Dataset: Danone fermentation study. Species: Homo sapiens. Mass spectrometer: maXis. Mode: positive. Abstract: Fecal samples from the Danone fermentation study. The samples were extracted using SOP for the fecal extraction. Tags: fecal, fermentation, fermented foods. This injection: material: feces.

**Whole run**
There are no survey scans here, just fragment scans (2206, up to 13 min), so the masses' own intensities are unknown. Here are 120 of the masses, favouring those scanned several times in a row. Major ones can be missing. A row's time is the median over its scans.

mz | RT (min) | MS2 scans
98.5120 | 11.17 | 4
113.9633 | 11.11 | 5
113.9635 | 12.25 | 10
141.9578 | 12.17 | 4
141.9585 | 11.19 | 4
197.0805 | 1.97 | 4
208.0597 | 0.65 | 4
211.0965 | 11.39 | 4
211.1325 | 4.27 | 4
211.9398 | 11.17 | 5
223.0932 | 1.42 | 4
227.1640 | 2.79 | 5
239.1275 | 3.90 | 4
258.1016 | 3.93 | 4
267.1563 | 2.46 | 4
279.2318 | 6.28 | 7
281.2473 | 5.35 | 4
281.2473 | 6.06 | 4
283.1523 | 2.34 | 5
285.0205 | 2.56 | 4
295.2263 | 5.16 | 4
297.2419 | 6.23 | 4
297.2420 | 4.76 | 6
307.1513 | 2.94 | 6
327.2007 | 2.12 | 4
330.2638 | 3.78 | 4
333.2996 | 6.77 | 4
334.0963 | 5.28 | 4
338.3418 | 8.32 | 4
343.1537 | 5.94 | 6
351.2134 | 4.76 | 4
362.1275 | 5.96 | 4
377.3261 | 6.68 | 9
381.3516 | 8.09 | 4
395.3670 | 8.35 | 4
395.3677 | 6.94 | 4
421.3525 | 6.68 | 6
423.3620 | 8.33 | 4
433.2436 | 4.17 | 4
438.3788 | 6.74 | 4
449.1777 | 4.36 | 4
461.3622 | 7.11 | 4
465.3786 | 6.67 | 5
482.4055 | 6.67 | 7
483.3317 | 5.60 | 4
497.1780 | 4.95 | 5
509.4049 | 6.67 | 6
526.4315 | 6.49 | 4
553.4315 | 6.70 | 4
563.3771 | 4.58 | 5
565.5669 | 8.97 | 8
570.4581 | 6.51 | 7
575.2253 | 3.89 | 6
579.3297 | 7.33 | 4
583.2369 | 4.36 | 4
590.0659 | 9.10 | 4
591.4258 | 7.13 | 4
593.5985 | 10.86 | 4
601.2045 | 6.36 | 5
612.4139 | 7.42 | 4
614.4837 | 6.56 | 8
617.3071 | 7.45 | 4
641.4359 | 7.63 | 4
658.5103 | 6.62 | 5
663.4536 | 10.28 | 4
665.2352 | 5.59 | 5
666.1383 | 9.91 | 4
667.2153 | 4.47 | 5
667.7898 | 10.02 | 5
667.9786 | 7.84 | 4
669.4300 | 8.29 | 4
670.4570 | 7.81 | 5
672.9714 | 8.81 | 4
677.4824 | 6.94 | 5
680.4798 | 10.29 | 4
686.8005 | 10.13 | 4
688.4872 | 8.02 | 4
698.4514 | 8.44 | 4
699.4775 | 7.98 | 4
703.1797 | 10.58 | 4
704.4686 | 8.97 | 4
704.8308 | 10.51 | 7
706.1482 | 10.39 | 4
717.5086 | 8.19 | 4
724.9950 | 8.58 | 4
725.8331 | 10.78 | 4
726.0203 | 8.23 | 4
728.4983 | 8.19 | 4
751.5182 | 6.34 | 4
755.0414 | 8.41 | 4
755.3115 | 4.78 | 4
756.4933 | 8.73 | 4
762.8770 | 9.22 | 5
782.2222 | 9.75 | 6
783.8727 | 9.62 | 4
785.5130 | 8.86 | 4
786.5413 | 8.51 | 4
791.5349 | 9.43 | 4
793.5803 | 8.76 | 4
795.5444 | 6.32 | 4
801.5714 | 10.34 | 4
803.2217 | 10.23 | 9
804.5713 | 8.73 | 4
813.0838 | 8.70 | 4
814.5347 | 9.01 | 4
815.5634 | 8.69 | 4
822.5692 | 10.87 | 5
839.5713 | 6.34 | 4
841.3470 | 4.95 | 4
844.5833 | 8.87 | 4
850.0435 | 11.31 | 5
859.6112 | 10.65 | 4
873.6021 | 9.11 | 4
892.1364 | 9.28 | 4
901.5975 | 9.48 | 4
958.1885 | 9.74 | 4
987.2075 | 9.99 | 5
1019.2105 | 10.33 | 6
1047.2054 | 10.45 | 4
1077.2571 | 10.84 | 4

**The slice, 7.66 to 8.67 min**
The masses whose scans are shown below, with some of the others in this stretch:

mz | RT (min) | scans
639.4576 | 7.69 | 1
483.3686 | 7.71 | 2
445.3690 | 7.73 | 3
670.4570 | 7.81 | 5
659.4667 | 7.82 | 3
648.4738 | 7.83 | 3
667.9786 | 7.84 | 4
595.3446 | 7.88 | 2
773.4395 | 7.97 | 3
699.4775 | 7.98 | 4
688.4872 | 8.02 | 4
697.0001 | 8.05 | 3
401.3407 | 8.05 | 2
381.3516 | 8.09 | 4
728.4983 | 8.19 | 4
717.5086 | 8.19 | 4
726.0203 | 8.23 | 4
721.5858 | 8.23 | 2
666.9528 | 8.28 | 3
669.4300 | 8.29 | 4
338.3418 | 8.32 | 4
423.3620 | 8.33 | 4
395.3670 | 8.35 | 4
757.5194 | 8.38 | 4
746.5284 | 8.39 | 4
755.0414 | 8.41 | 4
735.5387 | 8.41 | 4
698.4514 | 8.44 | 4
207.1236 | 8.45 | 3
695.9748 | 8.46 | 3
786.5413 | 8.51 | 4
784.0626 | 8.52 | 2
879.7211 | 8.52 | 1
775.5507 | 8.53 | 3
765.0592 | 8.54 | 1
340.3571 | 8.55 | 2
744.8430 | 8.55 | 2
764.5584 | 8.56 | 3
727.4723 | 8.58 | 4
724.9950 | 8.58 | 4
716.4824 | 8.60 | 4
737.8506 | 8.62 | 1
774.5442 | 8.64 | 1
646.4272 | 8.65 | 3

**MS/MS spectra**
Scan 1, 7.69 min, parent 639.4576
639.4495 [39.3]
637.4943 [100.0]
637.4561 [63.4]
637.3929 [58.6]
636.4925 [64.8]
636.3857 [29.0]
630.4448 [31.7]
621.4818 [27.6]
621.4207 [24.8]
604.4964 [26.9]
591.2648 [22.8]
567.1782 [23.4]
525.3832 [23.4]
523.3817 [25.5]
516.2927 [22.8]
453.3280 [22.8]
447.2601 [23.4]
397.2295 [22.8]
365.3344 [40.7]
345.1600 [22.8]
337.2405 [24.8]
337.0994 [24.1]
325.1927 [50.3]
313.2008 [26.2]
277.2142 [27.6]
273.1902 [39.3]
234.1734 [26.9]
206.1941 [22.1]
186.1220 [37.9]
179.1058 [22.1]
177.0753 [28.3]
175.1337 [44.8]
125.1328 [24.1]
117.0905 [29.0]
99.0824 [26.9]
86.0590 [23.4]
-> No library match. No formula scored well. Small ions: 125.1328 C9H17+, 86.0590 C4H8NO+.

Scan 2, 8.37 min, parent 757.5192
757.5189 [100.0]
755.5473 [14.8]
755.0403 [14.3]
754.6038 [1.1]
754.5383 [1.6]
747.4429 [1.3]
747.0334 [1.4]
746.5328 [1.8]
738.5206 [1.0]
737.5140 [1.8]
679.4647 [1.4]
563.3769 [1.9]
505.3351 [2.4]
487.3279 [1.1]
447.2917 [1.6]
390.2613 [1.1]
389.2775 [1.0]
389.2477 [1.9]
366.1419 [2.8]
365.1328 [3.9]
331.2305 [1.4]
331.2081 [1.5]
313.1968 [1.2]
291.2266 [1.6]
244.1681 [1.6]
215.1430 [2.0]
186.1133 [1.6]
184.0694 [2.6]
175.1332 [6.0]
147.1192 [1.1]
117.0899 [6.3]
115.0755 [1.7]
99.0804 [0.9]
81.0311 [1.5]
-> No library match. No formula scored well. Mass differences fit HF to 737.5140. Small ions: 115.0755 C6H11O2+, 99.0804 C6H11O+.

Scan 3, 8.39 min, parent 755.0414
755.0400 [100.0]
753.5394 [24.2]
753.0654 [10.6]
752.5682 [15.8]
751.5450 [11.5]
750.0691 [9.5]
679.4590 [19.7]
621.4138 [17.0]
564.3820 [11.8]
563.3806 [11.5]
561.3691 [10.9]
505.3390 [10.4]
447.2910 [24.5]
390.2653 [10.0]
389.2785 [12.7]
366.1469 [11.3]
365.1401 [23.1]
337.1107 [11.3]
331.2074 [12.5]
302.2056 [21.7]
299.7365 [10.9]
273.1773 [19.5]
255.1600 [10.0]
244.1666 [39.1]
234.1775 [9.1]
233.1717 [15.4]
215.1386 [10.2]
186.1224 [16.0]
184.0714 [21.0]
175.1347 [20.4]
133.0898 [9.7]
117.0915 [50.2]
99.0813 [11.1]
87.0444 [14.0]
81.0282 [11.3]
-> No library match. No formula scored well. Small ions: 117.0915 C6H13O2+, 87.0444 C4H7O2+.

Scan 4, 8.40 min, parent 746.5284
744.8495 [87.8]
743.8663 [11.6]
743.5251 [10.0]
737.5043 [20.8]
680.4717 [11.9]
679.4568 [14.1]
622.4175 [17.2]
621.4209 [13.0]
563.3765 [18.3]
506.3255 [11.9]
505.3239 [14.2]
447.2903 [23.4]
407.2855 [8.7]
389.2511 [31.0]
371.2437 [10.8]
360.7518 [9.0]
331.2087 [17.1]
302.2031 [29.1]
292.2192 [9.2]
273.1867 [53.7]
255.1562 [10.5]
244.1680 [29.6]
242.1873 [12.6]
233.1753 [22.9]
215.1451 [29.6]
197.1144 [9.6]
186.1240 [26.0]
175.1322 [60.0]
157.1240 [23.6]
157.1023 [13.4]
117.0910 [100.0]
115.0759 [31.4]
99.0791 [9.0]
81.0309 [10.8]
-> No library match. No formula scored well. Small ions: 117.0910 C6H13O2+, 115.0759 C6H11O2+.

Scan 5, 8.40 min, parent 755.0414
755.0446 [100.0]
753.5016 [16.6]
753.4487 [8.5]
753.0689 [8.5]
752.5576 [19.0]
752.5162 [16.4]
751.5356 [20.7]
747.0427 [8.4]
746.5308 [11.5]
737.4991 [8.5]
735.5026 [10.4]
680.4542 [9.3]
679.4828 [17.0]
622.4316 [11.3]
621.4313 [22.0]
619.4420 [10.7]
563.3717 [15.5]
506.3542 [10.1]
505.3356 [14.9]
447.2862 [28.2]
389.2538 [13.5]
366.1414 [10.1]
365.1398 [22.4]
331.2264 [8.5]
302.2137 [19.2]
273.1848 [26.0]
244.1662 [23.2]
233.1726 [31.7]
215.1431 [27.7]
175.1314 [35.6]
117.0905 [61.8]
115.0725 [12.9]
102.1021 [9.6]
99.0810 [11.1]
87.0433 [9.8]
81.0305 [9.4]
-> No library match. No formula scored well. Small ions: 102.1021 C4H12N3+, 99.0810 C6H11O+, 87.0433 C4H7O2+.

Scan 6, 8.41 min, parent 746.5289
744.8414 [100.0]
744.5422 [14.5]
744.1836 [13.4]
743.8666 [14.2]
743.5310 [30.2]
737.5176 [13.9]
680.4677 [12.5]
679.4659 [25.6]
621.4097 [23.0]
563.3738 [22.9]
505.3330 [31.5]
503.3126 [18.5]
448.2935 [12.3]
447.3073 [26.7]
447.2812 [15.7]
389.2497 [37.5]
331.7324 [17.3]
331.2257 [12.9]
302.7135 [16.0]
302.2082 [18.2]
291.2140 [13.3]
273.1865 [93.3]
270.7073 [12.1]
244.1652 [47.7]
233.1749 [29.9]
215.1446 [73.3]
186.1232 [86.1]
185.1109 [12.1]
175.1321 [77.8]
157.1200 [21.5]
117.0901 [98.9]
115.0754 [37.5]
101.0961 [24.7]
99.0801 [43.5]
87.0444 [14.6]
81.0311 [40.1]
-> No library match. No formula scored well. Small ions: 115.0754 C6H11O2+, 101.0961 C6H13O+, 87.0444 C4H7O2+.

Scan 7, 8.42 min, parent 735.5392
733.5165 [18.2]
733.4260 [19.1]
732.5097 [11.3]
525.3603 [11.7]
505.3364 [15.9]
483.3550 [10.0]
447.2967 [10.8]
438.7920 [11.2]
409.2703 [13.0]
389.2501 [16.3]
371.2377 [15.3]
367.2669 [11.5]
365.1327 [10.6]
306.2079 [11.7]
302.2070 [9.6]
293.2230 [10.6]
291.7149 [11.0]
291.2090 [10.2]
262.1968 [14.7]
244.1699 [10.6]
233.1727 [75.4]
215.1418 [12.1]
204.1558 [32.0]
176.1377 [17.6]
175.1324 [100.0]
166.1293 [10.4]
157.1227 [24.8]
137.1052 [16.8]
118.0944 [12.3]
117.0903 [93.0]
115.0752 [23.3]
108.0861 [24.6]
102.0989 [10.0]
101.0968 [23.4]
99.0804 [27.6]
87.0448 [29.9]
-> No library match. No formula scored well. Small ions: 157.1227 C9H17O2+, 115.0752 C6H11O2+, 101.0968 C6H13O+, 99.0804 C6H11O+.

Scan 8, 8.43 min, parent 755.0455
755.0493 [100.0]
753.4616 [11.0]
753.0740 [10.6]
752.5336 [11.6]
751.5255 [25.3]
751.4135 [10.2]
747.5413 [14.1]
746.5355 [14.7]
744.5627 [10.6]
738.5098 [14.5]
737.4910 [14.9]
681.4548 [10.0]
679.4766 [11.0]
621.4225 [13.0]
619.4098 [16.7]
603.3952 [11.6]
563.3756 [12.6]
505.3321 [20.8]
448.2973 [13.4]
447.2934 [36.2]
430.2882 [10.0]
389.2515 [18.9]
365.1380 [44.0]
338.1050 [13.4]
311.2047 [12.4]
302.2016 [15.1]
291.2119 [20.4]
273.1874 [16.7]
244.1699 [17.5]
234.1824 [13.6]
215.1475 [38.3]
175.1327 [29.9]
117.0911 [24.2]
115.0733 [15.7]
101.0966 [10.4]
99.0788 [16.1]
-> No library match. No formula scored well. Small ions: 117.0911 C6H13O2+, 101.0966 C6H13O+.

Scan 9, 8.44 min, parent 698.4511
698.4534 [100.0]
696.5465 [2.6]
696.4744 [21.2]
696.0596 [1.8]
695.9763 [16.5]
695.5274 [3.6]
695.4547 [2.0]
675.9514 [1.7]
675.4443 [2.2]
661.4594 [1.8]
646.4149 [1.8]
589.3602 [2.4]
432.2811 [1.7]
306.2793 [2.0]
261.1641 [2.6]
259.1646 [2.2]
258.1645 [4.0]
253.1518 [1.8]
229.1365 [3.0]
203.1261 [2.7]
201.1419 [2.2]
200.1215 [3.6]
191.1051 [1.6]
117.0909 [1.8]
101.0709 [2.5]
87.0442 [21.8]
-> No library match. No formula scored well. Small ions: 117.0909 C6H13O2+, 101.0709 C4H9N2O+, 87.0442 C4H7O2+.

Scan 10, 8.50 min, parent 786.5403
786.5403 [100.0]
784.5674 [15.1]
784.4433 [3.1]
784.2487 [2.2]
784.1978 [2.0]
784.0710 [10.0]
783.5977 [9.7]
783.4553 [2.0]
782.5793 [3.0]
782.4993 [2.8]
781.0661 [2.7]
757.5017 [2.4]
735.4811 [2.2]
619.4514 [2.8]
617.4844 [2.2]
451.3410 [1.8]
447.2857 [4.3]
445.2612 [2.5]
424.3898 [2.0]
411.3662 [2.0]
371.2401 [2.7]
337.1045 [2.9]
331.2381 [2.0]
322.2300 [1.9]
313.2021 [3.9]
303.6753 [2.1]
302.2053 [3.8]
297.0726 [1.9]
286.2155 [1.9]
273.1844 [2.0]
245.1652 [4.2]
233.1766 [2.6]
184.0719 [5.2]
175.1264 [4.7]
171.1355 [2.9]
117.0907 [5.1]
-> Tentative composition C46H77NO7P+. A better scan would help confirm this.

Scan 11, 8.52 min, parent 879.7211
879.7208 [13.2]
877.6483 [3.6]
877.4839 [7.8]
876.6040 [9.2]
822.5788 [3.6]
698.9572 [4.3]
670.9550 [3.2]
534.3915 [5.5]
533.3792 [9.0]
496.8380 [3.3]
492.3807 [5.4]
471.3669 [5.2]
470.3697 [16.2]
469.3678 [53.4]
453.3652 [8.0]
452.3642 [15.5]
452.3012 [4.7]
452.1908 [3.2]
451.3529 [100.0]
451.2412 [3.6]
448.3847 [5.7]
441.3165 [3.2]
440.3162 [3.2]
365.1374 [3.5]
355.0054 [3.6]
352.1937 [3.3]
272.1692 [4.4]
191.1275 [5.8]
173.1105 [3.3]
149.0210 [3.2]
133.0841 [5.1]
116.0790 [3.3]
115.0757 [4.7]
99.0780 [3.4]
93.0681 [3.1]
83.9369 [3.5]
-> Tentative composition C58H96NaO4+. Class: Steroids and steroid derivatives.
Fragment ions:
- 879.7208 = C58H96NaO4+ (precursor)
- 469.3678 = C31H49O3+
- 452.3642 = C31H48O2+•
- 451.3529 = C29H48NaO2+
- 191.1275 = C9H19O4+
- 115.0757 = C6H11O2+

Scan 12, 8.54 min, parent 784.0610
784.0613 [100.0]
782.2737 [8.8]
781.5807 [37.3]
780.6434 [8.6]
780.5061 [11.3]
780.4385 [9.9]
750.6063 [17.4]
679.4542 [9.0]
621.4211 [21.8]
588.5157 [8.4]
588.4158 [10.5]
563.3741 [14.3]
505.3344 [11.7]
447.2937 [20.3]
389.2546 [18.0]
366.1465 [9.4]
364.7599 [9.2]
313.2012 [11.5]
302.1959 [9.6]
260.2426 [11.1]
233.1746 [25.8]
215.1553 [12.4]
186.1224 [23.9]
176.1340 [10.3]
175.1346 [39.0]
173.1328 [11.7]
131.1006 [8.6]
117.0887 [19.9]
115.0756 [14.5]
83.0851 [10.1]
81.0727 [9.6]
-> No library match. No formula scored well. Small ions: 173.1328 C13H17+, 115.0756 C6H11O2+, 83.0851 C6H11+.

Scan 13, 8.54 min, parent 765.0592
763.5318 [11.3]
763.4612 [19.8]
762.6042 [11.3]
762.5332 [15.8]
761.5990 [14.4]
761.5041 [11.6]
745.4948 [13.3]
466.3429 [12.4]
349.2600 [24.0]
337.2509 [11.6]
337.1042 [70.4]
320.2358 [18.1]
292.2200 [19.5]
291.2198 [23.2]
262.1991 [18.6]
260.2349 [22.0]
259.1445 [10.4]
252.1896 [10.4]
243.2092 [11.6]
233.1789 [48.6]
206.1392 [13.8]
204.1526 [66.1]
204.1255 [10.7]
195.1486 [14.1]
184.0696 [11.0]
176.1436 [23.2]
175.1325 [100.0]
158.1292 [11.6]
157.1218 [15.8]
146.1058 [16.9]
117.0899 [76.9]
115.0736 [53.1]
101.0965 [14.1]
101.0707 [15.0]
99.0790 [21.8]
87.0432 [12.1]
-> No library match. No formula scored well. Small ions: 101.0965 C6H13O+, 101.0707 C4H9N2O+, 87.0432 C4H7O2+.

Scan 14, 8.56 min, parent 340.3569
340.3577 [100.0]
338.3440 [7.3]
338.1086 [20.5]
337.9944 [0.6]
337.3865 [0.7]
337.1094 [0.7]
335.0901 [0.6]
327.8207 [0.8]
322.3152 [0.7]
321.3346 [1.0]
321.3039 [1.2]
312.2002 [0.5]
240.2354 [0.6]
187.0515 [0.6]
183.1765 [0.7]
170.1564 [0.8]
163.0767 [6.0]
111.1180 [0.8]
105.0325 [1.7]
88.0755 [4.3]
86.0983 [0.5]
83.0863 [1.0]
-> Tentative composition C22H46NO+. A better scan would help confirm this.

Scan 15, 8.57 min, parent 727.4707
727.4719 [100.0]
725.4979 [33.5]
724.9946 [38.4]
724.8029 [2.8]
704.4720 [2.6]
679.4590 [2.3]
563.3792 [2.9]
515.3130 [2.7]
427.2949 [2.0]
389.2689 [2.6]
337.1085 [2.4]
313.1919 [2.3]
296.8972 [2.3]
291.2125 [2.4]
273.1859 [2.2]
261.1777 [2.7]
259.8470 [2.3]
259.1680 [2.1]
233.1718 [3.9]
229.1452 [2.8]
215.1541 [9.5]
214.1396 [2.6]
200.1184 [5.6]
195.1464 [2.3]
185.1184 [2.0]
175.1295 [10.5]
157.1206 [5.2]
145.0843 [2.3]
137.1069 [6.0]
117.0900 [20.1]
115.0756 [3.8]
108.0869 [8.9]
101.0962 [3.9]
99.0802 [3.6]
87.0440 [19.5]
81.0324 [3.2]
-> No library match. No formula scored well. Small ions: 137.1069 C8H13N2+, 115.0756 C6H11O2+, 101.0962 C6H13O+, 87.0440 C4H7O2+.

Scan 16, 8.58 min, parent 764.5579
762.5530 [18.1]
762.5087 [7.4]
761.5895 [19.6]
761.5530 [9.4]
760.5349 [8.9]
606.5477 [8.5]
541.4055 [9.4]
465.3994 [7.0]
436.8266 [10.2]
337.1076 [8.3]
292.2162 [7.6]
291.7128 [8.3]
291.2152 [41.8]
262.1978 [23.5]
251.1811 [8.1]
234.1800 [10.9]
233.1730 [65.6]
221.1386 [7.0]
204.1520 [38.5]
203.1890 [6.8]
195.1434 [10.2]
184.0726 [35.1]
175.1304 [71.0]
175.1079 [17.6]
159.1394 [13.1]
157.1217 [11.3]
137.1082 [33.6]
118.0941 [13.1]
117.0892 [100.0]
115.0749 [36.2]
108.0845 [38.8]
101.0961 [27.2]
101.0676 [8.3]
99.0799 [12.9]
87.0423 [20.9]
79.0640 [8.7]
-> Tentative composition C44H79NO7P+. A better scan would help confirm this. Much of the strong signal is not assigned to this ion.

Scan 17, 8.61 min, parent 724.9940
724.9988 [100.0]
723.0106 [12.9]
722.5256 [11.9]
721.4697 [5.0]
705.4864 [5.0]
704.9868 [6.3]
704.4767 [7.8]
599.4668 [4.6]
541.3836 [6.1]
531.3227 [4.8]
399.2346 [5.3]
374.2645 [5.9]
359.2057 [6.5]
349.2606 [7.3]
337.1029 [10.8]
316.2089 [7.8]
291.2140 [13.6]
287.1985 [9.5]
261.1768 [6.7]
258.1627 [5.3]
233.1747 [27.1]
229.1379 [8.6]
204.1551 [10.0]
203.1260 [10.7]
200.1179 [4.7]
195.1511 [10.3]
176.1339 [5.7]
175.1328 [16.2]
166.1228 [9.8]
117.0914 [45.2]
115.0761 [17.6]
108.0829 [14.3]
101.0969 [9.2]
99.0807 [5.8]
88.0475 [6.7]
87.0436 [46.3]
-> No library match. No formula scored well. Mass differences fit HF to 704.9868. Small ions: 166.1228 C10H16NO+, 117.0914 C6H13O2+, 99.0807 C6H11O+, 87.0436 C4H7O2+.

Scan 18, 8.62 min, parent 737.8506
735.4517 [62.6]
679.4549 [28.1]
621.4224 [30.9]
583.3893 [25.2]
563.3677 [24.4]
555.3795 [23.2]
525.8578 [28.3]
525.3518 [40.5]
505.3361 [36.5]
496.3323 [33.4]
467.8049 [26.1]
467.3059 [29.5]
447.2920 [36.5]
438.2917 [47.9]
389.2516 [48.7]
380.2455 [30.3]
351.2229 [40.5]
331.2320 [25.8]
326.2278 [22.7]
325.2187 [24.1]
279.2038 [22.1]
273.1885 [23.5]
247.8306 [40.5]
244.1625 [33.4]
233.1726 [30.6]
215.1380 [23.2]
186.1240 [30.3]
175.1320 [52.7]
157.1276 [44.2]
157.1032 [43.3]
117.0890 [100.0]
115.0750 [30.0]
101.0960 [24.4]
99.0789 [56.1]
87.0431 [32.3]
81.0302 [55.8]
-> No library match. No formula scored well. Small ions: 101.0960 C6H13O+, 87.0431 C4H7O2+.

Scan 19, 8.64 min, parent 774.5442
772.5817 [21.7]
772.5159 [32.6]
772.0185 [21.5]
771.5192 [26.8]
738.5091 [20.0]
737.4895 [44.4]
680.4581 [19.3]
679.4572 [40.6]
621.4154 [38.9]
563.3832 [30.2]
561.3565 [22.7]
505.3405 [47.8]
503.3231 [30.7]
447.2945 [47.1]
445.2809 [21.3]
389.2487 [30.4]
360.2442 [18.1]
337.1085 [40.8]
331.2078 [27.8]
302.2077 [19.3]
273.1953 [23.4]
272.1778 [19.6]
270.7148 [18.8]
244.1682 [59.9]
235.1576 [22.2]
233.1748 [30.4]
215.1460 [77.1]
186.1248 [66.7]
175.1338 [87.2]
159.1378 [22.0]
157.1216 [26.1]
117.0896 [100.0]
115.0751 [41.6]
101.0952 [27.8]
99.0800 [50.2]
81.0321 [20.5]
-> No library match. No formula scored well. Small ions: 159.1378 C9H19O2+, 115.0751 C6H11O2+.

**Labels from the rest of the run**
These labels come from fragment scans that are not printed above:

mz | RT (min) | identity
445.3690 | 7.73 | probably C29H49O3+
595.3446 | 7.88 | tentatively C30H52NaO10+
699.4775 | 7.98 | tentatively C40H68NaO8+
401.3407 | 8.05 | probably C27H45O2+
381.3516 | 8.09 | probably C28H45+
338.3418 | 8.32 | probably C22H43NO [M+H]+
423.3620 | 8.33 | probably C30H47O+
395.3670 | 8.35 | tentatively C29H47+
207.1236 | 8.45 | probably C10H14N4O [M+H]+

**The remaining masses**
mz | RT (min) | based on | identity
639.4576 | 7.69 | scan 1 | not assigned
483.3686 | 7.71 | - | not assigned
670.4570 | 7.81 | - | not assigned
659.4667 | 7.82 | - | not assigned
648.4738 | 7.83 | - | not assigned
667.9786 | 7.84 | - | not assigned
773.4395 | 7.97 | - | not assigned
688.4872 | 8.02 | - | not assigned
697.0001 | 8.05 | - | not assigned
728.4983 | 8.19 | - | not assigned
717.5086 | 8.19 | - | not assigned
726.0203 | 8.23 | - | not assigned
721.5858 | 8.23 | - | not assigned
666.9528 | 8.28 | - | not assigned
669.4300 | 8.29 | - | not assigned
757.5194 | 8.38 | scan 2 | not assigned
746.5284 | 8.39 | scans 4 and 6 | not assigned
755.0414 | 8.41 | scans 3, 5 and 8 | not assigned
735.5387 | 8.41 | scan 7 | not assigned
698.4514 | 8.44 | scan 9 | not assigned
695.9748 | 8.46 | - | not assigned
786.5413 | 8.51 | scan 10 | tentatively C46H77NO7P+
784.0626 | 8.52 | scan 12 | not assigned
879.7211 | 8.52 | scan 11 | tentatively C58H96NaO4+
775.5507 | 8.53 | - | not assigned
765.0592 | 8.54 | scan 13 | not assigned
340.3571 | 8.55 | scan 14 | tentatively C22H46NO+
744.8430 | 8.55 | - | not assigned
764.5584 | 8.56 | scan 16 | tentatively C44H79NO7P+ (the spectrum may be mixed)
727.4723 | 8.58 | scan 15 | not assigned
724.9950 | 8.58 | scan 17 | not assigned
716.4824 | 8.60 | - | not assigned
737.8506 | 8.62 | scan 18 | not assigned
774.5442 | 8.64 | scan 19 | not assigned
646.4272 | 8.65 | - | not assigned